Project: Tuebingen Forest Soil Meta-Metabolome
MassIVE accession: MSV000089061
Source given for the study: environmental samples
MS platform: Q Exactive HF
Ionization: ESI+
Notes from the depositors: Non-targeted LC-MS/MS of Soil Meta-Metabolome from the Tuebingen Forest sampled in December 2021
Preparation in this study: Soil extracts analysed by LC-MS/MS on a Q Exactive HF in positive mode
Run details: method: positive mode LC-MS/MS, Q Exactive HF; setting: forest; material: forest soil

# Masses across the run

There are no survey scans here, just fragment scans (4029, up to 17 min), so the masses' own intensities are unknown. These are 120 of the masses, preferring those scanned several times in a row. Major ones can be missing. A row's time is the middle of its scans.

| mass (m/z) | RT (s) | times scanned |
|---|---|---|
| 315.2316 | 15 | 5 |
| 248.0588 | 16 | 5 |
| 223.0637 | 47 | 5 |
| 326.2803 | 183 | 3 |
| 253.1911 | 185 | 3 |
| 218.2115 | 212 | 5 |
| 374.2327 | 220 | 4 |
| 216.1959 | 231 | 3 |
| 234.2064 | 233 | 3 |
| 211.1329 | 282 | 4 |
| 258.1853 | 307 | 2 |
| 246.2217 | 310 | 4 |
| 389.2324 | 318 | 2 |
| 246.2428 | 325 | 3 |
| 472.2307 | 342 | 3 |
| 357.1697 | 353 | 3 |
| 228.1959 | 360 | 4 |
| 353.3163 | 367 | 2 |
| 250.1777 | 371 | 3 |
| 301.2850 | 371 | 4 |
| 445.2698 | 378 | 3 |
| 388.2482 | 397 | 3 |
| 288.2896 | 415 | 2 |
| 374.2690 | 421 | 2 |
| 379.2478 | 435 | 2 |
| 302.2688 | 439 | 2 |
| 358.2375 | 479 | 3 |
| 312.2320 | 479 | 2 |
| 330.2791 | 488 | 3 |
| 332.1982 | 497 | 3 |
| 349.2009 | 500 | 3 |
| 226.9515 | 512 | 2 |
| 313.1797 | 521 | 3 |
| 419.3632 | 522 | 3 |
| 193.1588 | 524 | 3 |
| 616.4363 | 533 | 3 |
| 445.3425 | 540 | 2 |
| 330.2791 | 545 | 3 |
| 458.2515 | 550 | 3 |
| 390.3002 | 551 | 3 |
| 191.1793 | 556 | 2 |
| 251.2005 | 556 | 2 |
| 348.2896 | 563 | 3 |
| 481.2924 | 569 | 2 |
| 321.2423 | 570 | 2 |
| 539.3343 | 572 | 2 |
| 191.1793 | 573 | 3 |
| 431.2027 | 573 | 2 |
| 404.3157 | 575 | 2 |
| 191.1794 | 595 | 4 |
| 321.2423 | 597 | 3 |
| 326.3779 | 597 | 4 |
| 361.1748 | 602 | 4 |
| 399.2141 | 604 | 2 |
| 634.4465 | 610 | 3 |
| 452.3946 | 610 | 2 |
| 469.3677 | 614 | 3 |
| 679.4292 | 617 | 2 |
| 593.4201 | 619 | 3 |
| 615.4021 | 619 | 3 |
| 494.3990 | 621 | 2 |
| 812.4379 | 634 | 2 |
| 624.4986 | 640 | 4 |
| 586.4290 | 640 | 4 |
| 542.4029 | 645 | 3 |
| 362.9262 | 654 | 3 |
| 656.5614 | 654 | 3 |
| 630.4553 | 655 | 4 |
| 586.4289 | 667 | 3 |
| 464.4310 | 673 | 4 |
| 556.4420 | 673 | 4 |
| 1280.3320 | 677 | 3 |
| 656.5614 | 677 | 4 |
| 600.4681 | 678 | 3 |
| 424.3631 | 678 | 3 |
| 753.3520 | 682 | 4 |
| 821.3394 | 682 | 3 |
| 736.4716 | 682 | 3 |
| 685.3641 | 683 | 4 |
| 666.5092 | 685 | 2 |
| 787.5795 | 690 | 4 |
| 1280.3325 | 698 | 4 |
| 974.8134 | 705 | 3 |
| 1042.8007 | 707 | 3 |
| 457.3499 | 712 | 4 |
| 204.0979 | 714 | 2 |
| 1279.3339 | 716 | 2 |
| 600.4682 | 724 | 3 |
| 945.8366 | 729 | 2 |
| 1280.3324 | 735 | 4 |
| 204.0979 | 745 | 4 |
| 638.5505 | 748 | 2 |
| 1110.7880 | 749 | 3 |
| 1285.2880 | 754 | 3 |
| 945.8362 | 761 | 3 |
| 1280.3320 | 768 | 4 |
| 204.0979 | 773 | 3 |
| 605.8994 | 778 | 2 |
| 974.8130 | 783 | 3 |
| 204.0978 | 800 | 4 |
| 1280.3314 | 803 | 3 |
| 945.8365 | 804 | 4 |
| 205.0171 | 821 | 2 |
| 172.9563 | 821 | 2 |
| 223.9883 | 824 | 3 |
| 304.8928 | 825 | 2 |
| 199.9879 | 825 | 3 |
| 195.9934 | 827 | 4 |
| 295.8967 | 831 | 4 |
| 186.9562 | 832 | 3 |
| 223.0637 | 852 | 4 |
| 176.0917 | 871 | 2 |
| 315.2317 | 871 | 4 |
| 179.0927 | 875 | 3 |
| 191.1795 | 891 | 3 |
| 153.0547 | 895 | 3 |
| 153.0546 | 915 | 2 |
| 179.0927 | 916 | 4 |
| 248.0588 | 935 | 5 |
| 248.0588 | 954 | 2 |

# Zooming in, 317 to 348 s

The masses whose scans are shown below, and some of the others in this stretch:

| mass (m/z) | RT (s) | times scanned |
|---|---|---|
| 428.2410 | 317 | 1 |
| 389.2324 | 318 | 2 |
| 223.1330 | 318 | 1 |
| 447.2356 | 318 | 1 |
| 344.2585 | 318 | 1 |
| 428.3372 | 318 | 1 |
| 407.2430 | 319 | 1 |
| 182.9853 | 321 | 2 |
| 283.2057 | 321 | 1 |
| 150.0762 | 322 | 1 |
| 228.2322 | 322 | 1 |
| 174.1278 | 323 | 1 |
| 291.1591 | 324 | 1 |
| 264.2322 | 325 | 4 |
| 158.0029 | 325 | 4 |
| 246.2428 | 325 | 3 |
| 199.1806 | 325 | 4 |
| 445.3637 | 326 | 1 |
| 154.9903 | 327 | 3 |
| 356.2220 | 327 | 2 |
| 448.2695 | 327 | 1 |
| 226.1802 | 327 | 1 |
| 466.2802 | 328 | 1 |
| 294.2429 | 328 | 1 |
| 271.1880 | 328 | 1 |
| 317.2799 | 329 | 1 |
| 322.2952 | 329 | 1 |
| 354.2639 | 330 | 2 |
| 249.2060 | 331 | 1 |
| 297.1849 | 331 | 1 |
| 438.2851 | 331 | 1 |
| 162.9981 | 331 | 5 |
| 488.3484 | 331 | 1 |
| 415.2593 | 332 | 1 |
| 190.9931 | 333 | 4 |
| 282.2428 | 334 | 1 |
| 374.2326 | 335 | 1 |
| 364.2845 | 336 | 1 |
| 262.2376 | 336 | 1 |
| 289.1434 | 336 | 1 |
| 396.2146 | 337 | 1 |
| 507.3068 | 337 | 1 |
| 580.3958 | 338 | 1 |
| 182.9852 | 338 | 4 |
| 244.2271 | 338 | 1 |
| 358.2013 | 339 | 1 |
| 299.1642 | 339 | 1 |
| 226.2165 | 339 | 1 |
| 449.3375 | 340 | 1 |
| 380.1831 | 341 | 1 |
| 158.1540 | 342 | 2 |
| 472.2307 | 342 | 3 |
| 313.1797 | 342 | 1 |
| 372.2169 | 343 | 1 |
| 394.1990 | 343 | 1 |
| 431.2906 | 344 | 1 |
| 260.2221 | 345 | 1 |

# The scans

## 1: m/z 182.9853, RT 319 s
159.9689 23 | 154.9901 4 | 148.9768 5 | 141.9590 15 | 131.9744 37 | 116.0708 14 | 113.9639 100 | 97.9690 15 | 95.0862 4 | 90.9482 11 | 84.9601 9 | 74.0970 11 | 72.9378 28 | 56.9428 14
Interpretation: Reads as inorganic or metal-containing ion. Estimated probability 0.80.

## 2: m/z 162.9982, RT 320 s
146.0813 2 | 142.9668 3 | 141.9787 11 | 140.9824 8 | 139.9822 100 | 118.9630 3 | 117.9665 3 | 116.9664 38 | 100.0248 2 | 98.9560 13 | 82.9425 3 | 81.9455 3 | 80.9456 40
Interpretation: Reads as inorganic or metal-containing ion. Estimated probability 0.80.

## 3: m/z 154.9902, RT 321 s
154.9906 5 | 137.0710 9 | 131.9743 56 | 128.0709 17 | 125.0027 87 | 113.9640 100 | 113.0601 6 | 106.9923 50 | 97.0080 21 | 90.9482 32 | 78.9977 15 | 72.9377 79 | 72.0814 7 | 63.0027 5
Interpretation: Reads as iron adduct ion (FeC4H7N2O+). Estimated probability 0.90.

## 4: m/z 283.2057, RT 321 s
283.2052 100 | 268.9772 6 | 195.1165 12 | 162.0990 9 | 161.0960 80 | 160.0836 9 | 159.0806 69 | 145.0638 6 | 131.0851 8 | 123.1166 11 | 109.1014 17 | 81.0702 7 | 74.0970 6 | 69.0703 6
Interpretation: Ion formula C20H27O+; adduct and structure open. Estimated probability 1.00.
Assigned peaks:
  69.0703 = C5H9+
  81.0702 = C6H9+
  109.1014 = C8H13+ (C12H14O lost)
  123.1166 = C9H15+ (C11H12O lost)
  131.0851 = C10H11+ (C10H16O lost)
  159.0806 = C11H11O+ (C9H16 lost)
  161.0960 = C11H13O+ (C9H14 lost)
  195.1165 = C15H15+ (C5H12O lost)
  283.2052 = C20H27O+ (precursor)

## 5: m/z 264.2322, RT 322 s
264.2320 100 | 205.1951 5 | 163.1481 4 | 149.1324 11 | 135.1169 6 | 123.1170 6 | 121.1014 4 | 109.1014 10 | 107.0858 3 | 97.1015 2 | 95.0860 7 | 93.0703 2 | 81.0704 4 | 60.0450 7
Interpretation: Likely formula C17H29NO ([M+H]+, ion C17H30NO+). Estimated probability 0.88.
Assigned peaks:
  60.0450 = C2H6NO+
  81.0704 = C6H9+ (C11H21NO lost)
  93.0703 = C7H9+ (C10H21NO lost)
  95.0860 = C7H11+ (C10H19NO lost)
  97.1015 = C7H13+ (C10H17NO lost)
  107.0858 = C8H11+ (C9H19NO lost)
  109.1014 = C8H13+ (C9H17NO lost)
  123.1170 = C9H15+ (C8H15NO lost)
  135.1169 = C10H15+ (C7H15NO lost)
  149.1324 = C11H17+ (C6H13NO lost)
  163.1481 = C12H19+ (C5H11NO lost)
  205.1951 = C15H25+ (C2H5NO lost)
  264.2320 = C17H30NO+ (precursor)

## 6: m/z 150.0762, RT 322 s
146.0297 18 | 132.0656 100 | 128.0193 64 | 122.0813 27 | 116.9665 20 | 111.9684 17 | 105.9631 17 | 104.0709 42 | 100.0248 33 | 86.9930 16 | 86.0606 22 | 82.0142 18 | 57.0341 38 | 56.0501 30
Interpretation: Likely formula C5H11NO4 ([M+H]+, ion C5H12NO4+). Much of the strong signal is not assigned to this ion.

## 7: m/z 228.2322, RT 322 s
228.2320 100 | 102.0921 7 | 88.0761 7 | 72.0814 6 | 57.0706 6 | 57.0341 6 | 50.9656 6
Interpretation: Tentatively Tetradecanamide, CCCCCCCCCCCCCC(N)=O or a related isomer (C14H29NO, [M+H]+). Estimated probability 0.69.
Assigned peaks:
  57.0341 = C3H5O+ (C11H25N lost)
  57.0706 = C4H9+ (C10H21NO lost)
  72.0814 = C4H10N+ (C10H20O lost)
  88.0761 = C4H10NO+ (C10H20 lost)
  102.0921 = C5H12NO+ (C9H18 lost)
  228.2320 = C14H30NO+ (precursor)

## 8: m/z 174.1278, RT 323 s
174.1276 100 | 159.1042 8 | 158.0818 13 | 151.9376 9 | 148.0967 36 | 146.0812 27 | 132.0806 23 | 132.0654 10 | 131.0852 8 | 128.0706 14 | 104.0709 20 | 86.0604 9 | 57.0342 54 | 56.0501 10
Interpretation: Ion formula probably C12H16N+. Much of the strong signal is not assigned to this ion.

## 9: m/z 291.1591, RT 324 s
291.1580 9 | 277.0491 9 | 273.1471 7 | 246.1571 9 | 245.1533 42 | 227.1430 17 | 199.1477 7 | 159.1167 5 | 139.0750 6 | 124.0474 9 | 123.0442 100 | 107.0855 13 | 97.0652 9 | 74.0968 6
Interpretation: Likely formula C17H22O4 ([M+H]+, ion C17H23O4+). Estimated probability 0.95.
Candidates for C17H22O4 [M+H]+, with the chance of each:
  CC1(C(=O)O)CCCC2(C)C3CCC(=O)C=C3C(=O)CC12: 11%
  not listed: 89%
Assigned peaks:
  97.0652 = C6H9O+ (C11H14O3 lost)
  107.0855 = C8H11+ (C9H12O4 lost)
  123.0442 = C7H7O2+ (C10H16O2 lost)
  139.0750 = C8H11O2+ (C9H12O2 lost)
  159.1167 = C12H15+ (C5H8O4 lost)
  199.1477 = C15H19+ (C2H4O4 lost)
  227.1430 = C16H19O+ (CH2O2 + H2O lost)
  245.1533 = C16H21O2+ (CH2O2 lost)
  291.1580 = C17H23O4+ (precursor)

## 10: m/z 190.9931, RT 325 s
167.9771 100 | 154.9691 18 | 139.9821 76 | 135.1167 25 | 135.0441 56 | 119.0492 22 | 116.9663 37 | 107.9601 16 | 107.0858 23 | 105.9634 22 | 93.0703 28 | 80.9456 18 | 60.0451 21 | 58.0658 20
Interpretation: Reads as inorganic or metal-containing ion. Estimated probability 0.80.

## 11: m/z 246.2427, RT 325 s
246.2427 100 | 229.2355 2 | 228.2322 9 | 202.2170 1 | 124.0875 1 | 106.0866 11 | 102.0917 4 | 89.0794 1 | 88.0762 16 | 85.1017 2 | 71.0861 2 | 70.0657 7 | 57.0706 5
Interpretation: Ion formula C14H32NO2+; adduct and structure open. Estimated probability 1.00.
Assigned peaks:
  57.0706 = C4H9+ (C10H23NO2 lost)
  71.0861 = C5H11+ (C9H21NO2 lost)
  85.1017 = C6H13+ (C8H19NO2 lost)
  202.2170 = C12H28NO+ (C2H4O lost)
  228.2322 = C14H30NO+ (H2O lost)
  246.2427 = C14H32NO2+ (precursor)

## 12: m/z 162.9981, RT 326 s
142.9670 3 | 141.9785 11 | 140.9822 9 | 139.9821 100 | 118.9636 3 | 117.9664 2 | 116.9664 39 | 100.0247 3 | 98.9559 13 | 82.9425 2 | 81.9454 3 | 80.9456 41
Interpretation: Reads as inorganic or metal-containing ion. Estimated probability 0.80.

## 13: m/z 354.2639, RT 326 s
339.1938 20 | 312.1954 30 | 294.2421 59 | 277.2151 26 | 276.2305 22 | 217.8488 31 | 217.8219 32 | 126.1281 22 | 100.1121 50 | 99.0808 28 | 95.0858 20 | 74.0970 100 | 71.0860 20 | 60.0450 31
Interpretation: Likely formula C20H35NO4 ([M+H]+, ion C20H36NO4+). Estimated probability 0.84.
Assigned peaks:
  60.0450 = C2H6NO+
  71.0860 = C5H11+
  74.0970 = C4H12N+
  95.0858 = C7H11+
  99.0808 = C6H11O+
  100.1121 = C6H14N+
  126.1281 = C8H16N+

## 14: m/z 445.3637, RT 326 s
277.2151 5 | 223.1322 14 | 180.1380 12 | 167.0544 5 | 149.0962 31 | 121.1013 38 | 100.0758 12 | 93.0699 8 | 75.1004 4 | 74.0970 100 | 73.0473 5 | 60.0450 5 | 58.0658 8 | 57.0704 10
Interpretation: Tentative formulas, best first: C24H49N2O5+ 0.65. Under C24H49N2O5+: assigned product ions: 180.1380 C11H18NO+, 149.0962 C10H13O+, 100.0758 C5H10NO+, 93.0699 C7H9+, 74.0970 C4H12N+, 60.0450 C2H6NO+, 58.0658 C3H8N+, 57.0704 C4H9+.

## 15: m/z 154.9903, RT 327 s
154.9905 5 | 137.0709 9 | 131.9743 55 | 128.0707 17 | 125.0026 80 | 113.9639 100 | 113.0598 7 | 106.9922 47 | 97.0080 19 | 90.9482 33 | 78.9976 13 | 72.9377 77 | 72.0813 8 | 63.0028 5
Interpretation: Reads as iron adduct ion (FeC4H7N2O+). Estimated probability 0.90.

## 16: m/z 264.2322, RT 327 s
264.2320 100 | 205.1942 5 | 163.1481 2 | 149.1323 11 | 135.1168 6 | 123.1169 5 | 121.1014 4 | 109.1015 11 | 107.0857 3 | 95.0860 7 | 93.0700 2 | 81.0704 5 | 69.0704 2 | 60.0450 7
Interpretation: Likely formula C17H29NO ([M+H]+, ion C17H30NO+). Estimated probability 0.88.
Assigned peaks:
  60.0450 = C2H6NO+
  69.0704 = C5H9+ (C12H21NO lost)
  81.0704 = C6H9+ (C11H21NO lost)
  93.0700 = C7H9+ (C10H21NO lost)
  95.0860 = C7H11+ (C10H19NO lost)
  107.0857 = C8H11+ (C9H19NO lost)
  109.1015 = C8H13+ (C9H17NO lost)
  123.1169 = C9H15+ (C8H15NO lost)
  135.1168 = C10H15+ (C7H15NO lost)
  149.1323 = C11H17+ (C6H13NO lost)
  163.1481 = C12H19+ (C5H11NO lost)
  264.2320 = C17H30NO+ (precursor)

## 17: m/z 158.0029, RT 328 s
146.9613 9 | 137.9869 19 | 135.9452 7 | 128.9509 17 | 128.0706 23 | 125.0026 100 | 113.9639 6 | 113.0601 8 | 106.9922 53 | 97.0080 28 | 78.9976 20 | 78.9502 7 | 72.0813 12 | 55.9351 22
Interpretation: No annotation.

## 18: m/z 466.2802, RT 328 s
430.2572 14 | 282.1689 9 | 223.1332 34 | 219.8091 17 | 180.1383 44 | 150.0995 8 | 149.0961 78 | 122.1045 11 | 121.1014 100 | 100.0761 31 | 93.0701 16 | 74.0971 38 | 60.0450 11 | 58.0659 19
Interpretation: Ion formula probably C25H40NO7+. This ion alone may not settle the call. Estimated probability 0.54.
Assigned peaks:
  93.0701 = C7H9+
  149.0961 = C10H13O+
  180.1383 = C11H18NO+
  223.1332 = C13H19O3+

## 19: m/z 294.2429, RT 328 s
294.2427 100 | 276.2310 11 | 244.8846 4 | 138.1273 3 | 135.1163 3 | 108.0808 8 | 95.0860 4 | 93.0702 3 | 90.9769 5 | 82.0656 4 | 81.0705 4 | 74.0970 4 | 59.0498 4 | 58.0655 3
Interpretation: Ion formula probably C18H32NO2+. Estimated probability 0.81.
Assigned peaks:
  58.0655 = C3H8N+
  59.0498 = C3H7O+
  74.0970 = C4H12N+
  81.0705 = C6H9+
  82.0656 = C5H8N+
  93.0702 = C7H9+
  95.0860 = C7H11+ (C11H21NO2 lost)
  108.0808 = C7H10N+ (C11H22O2 lost)
  135.1163 = C10H15+ (C8H17NO2 lost)
  138.1273 = C9H16N+ (C9H16O2 lost)
  294.2427 = C18H32NO2+ (precursor)

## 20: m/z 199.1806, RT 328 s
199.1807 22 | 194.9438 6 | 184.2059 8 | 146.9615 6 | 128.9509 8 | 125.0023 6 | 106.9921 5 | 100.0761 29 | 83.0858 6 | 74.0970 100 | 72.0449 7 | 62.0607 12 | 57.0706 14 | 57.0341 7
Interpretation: Likely formula C11H22N2O ([M+H]+, ion C11H23N2O+). Estimated probability 0.89. Likely class: Organic carbonic acids and derivatives.
Candidates for C11H22N2O [M+H]+, with the chance of each:
  3-cyclohexyl-1,1-diethylurea, CCN(CC)C(=O)NC1CCCCC1: 20%
  not listed: 80%
Assigned peaks:
  57.0341 = C3H5O+ (C8H18N2 lost)
  57.0706 = C4H9+ (C7H14N2O lost)
  62.0607 = C2H8NO+ (C9H15N lost)
  72.0449 = C3H6NO+ (C8H17N lost)
  74.0970 = C4H12N+ (C7H11NO lost)
  83.0858 = C6H11+ (C5H12N2O lost)
  100.0761 = C5H10NO+ (C6H13N lost)
  199.1807 = C11H23N2O+ (precursor)

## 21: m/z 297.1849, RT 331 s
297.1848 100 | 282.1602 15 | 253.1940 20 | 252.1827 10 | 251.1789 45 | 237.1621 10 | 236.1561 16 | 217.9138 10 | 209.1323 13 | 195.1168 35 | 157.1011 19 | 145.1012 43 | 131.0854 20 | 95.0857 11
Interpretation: Ion formula C20H25O2+; adduct and structure open. Estimated probability 1.00. Likely class: Prenol lipids.
Assigned peaks:
  95.0857 = C7H11+
  131.0854 = C10H11+ (C10H14O2 lost)
  145.1012 = C11H13+ (C9H12O2 lost)
  157.1011 = C12H13+ (C8H12O2 lost)
  195.1168 = C15H15+ (C5H10O2 lost)
  209.1323 = C16H17+ (C4H8O2 lost)
  236.1561 = C18H20+•
  297.1848 = C20H25O2+ (precursor)

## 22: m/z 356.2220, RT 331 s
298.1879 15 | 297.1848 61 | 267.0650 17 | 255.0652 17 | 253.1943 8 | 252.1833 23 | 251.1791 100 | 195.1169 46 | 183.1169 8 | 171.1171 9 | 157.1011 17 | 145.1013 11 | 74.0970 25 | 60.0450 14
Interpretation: Ion formula C22H30NO3+; adduct and structure open. Estimated probability 0.99.
Assigned peaks:
  60.0450 = C2H6NO+
  74.0970 = C4H12N+
  145.1013 = C11H13+
  157.1011 = C12H13+ (C10H17NO3 lost)
  171.1171 = C13H15+ (C9H15NO3 lost)
  183.1169 = C14H15+ (C8H15NO3 lost)
  195.1169 = C15H15+ (C7H15NO3 lost)
  251.1791 = C19H23+ (C3H7NO3 lost)
  297.1848 = C20H25O2+ (C2H5NO lost)

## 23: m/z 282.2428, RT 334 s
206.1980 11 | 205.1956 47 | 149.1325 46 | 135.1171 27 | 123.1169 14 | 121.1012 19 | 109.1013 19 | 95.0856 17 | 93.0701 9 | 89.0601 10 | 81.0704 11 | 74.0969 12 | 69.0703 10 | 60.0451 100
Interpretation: Ion formula C17H32NO2+; adduct and structure open. Estimated probability 1.00.
Assigned peaks:
  69.0703 = C5H9+
  81.0704 = C6H9+
  93.0701 = C7H9+ (C10H23NO2 lost)
  95.0856 = C7H11+ (C10H21NO2 lost)
  109.1013 = C8H13+ (C9H19NO2 lost)
  123.1169 = C9H15+ (C8H17NO2 lost)
  135.1171 = C10H15+ (C7H17NO2 lost)
  149.1325 = C11H17+ (C6H15NO2 lost)
  205.1956 = C15H25+ (C2H7NO2 lost)

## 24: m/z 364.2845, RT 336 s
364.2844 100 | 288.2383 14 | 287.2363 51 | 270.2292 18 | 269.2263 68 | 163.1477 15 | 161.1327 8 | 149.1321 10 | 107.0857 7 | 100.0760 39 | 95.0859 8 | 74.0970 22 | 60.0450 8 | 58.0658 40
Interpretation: Ion formula C22H38NO3+; adduct and structure open. Estimated probability 0.99.
Assigned peaks:
  95.0859 = C7H11+
  107.0857 = C8H11+
  149.1321 = C11H17+
  161.1327 = C12H17+
  163.1477 = C12H19+
  269.2263 = C20H29+
  364.2844 = C22H38NO3+ (precursor)

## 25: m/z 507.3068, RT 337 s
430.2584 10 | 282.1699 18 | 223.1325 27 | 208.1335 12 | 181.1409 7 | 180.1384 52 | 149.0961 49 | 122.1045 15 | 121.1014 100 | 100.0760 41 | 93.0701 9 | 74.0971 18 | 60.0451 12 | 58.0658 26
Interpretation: By mass alone: 149.0961 C10H13O+, 100.0760 C5H10NO+, 93.0701 C7H9+, 74.0971 C4H12N+.

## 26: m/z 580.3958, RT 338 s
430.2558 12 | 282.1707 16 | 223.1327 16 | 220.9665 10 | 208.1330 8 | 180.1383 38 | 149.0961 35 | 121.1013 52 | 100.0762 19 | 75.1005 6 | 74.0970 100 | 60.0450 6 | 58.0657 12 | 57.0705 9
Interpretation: By mass alone: 149.0961 C10H13O+, 100.0762 C5H10NO+, 74.0970 C4H12N+, 58.0657 C3H8N+. Tentative formulas, best first: C31H54N3O7+ 0.44.

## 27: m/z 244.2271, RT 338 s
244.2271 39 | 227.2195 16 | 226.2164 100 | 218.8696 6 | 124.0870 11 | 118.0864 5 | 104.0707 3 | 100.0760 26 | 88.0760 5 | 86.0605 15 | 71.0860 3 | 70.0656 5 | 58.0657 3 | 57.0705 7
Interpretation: Likely formula C14H29NO2 ([M+H]+, ion C14H30NO2+). Estimated probability 0.92.
Assigned peaks:
  57.0705 = C4H9+ (C10H21NO2 lost)
  70.0656 = C4H8N+ (C10H22O2 lost)
  86.0605 = C4H8NO+ (C10H22O lost)
  88.0760 = C4H10NO+ (C10H20O lost)
  100.0760 = C5H10NO+ (C9H20O lost)
  118.0864 = C5H12NO2+ (C9H18 lost)
  226.2164 = C14H28NO+ (H2O lost)
  244.2271 = C14H30NO2+ (precursor)

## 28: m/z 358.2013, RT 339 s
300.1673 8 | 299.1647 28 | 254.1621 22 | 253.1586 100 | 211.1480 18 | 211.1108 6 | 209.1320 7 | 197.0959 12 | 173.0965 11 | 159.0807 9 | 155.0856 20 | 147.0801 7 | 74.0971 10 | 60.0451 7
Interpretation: Ion formula C21H28NO4+; adduct and structure open. Estimated probability 0.94.
Assigned peaks:
  60.0451 = C2H6NO+
  74.0971 = C4H12N+
  147.0801 = C10H11O+
  155.0856 = C12H11+
  159.0807 = C11H11O+ (C10H17NO3 lost)
  173.0965 = C12H13O+ (C9H15NO3 lost)
  197.0959 = C14H13O+ (C7H15NO3 lost)
  209.1320 = C16H17+ (C5H11NO4 lost)
  211.1480 = C16H19+ (C5H9NO4 lost)
  253.1586 = C18H21O+ (C3H7NO3 lost)
  299.1647 = C19H23O3+ (C2H5NO lost)

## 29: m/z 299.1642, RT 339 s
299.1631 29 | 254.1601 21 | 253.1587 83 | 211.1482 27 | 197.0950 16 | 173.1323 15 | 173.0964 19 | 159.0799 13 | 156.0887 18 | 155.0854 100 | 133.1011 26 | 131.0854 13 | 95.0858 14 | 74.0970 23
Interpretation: Ion formula C19H23O3+; adduct and structure open. Estimated probability 1.00.
Candidates for C19H22O3 [M+H]+, with the chance of each:
  CC(=O)c1ccc2c(c1)C1C(=O)OCC3(C)CCCC2(C)C13: 7%
  CC(C)c1ccc2c(c1)C(=O)CC1C3(C)CCCC21OC3=O: 4%
  not listed: 89%
Assigned peaks:
  95.0858 = C7H11+
  131.0854 = C10H11+ (C9H12O3 lost)
  155.0854 = C12H11+ (C7H12O3 lost)
  159.0799 = C11H11O+ (C8H12O2 lost)
  173.0964 = C12H13O+ (C7H10O2 lost)
  173.1323 = C13H17+ (C6H6O3 lost)
  211.1482 = C16H19+ (C3H4O3 lost)
  253.1587 = C18H21O+ (CH2O2 lost)
  299.1631 = C19H23O3+ (precursor)

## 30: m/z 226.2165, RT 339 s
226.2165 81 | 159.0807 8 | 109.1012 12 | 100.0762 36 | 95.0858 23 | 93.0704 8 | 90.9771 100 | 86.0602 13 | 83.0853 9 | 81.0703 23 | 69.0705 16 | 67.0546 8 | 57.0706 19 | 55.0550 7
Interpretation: Likely formula C14H27NO ([M+H]+, ion C14H28NO+). Estimated probability 0.72.
Candidates for C14H27NO [M+H]+, with the chance of each:
  Penicimumide, CCCCCCC(C)CC(C)C=CC(N)=O: 8%
  2,11-dimethyldodec-2-enamide, CC(=CCCCCCCCC(C)C)C(N)=O: 5%
  2-methyl-6-propan-2-yldec-2-enamide, CCCCC(CCC=C(C)C(N)=O)C(C)C: 5%
  not listed: 82%
Assigned peaks:
  55.0550 = C4H7+ (C10H21NO lost)
  57.0706 = C4H9+ (C10H19NO lost)
  67.0546 = C5H7+ (C9H21NO lost)
  69.0705 = C5H9+ (C9H19NO lost)
  81.0703 = C6H9+ (C8H19NO lost)
  83.0853 = C6H11+ (C8H17NO lost)
  86.0602 = C4H8NO+ (C10H20 lost)
  93.0704 = C7H9+
  95.0858 = C7H11+ (C7H17NO lost)
  100.0762 = C5H10NO+ (C9H18 lost)
  109.1012 = C8H13+ (C6H15NO lost)
  226.2165 = C14H28NO+ (precursor)

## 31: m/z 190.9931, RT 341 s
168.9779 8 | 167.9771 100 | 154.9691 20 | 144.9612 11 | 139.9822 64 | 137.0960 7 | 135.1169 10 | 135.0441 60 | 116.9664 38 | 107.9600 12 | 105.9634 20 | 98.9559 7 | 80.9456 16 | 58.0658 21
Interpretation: Reads as inorganic or metal-containing ion. Estimated probability 0.80.

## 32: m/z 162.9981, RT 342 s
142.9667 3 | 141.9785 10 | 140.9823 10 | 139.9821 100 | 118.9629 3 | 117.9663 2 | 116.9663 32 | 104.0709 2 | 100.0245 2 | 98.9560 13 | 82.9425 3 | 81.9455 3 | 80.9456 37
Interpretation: Reads as inorganic or metal-containing ion. Estimated probability 0.80.

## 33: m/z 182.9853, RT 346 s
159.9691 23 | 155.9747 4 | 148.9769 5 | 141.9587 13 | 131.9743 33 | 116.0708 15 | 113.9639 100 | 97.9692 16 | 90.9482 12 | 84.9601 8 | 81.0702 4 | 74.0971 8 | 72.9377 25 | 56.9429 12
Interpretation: Reads as inorganic or metal-containing ion. Estimated probability 0.80.

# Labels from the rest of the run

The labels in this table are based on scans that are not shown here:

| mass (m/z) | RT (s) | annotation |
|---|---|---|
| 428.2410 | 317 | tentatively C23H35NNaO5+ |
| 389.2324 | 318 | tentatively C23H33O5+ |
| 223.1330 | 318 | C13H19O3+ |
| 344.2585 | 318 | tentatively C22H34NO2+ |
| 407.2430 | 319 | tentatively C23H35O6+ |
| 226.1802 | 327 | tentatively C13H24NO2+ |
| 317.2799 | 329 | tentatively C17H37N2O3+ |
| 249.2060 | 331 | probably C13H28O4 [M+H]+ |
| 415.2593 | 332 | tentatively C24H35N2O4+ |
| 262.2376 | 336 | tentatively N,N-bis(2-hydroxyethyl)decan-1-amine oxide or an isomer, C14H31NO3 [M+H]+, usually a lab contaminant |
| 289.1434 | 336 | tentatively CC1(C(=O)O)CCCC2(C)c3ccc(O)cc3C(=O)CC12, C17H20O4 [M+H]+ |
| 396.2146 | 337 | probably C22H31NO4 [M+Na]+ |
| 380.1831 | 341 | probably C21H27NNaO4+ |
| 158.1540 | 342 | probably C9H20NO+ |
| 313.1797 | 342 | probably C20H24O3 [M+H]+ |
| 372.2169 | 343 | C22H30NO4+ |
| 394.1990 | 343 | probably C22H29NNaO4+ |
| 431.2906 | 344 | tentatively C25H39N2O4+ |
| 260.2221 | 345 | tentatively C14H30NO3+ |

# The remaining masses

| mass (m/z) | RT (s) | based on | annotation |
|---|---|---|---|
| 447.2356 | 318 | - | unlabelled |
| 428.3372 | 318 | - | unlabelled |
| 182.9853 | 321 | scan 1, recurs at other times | probably an inorganic or metal-containing ion (perhaps background, or a peak's tail) |
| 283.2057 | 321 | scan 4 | C20H27O+ |
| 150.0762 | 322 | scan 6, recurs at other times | probably C5H11NO4 [M+H]+ (the spectrum may be mixed) (perhaps background, or a peak's tail) |
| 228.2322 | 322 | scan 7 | tentatively Tetradecanamide or an isomer, C14H29NO [M+H]+, usually a lab contaminant |
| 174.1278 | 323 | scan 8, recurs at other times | tentatively C12H16N+ (the spectrum may be mixed) (perhaps background, or a peak's tail) |
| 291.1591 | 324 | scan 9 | probably C17H22O4 [M+H]+ |
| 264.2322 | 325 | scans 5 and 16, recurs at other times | probably C17H29NO [M+H]+ (perhaps background, or a peak's tail) |
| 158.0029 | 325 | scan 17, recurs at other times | unlabelled (perhaps background, or a peak's tail) |
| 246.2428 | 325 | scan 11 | C14H32NO2+ |
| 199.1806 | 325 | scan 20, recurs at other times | probably C11H22N2O [M+H]+ (perhaps background, or a peak's tail) |
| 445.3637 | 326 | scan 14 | unlabelled |
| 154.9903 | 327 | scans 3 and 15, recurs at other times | probably an iron adduct ion (perhaps background, or a peak's tail) |
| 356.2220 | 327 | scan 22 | C22H30NO3+ |
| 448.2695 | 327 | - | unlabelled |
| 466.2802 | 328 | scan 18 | tentatively C25H40NO7+ |
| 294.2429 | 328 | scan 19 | tentatively C18H32NO2+ |
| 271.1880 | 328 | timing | probably [M+Na]+ of the molecule that gives 249.2060 (C13H28O4) |
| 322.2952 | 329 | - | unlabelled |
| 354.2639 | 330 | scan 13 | probably C20H35NO4 [M+H]+ |
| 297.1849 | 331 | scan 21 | C20H25O2+ |
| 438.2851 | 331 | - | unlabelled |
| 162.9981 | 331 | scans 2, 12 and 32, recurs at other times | probably an inorganic or metal-containing ion (perhaps background, or a peak's tail) |
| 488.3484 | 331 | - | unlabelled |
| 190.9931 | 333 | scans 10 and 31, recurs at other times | probably an inorganic or metal-containing ion (perhaps background, or a peak's tail) |
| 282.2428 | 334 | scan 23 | C17H32NO2+ |
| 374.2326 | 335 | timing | probably [M+H]+ of the molecule that gives 396.2146 (C22H31NO4) |
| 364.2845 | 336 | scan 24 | C22H38NO3+ |
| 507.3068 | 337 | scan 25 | unlabelled |
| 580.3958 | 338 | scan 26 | unlabelled |
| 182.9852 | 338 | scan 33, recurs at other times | probably an inorganic or metal-containing ion (perhaps background, or a peak's tail) |
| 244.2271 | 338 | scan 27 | probably C14H29NO2 [M+H]+ |
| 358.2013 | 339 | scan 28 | C21H28NO4+ |
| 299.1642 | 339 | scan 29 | C19H23O3+ |
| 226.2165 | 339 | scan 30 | probably C14H27NO [M+H]+ |
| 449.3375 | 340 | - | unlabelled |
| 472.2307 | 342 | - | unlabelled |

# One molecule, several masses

- At 331 s, 2 masses probably come from one molecule, C13H28O4: 249.2060 [M+H]+ and 271.1880 [M+Na]+.
- At 337 s, 2 masses probably come from one molecule, C22H31NO4: 396.2146 [M+Na]+ and 374.2326 [M+H]+.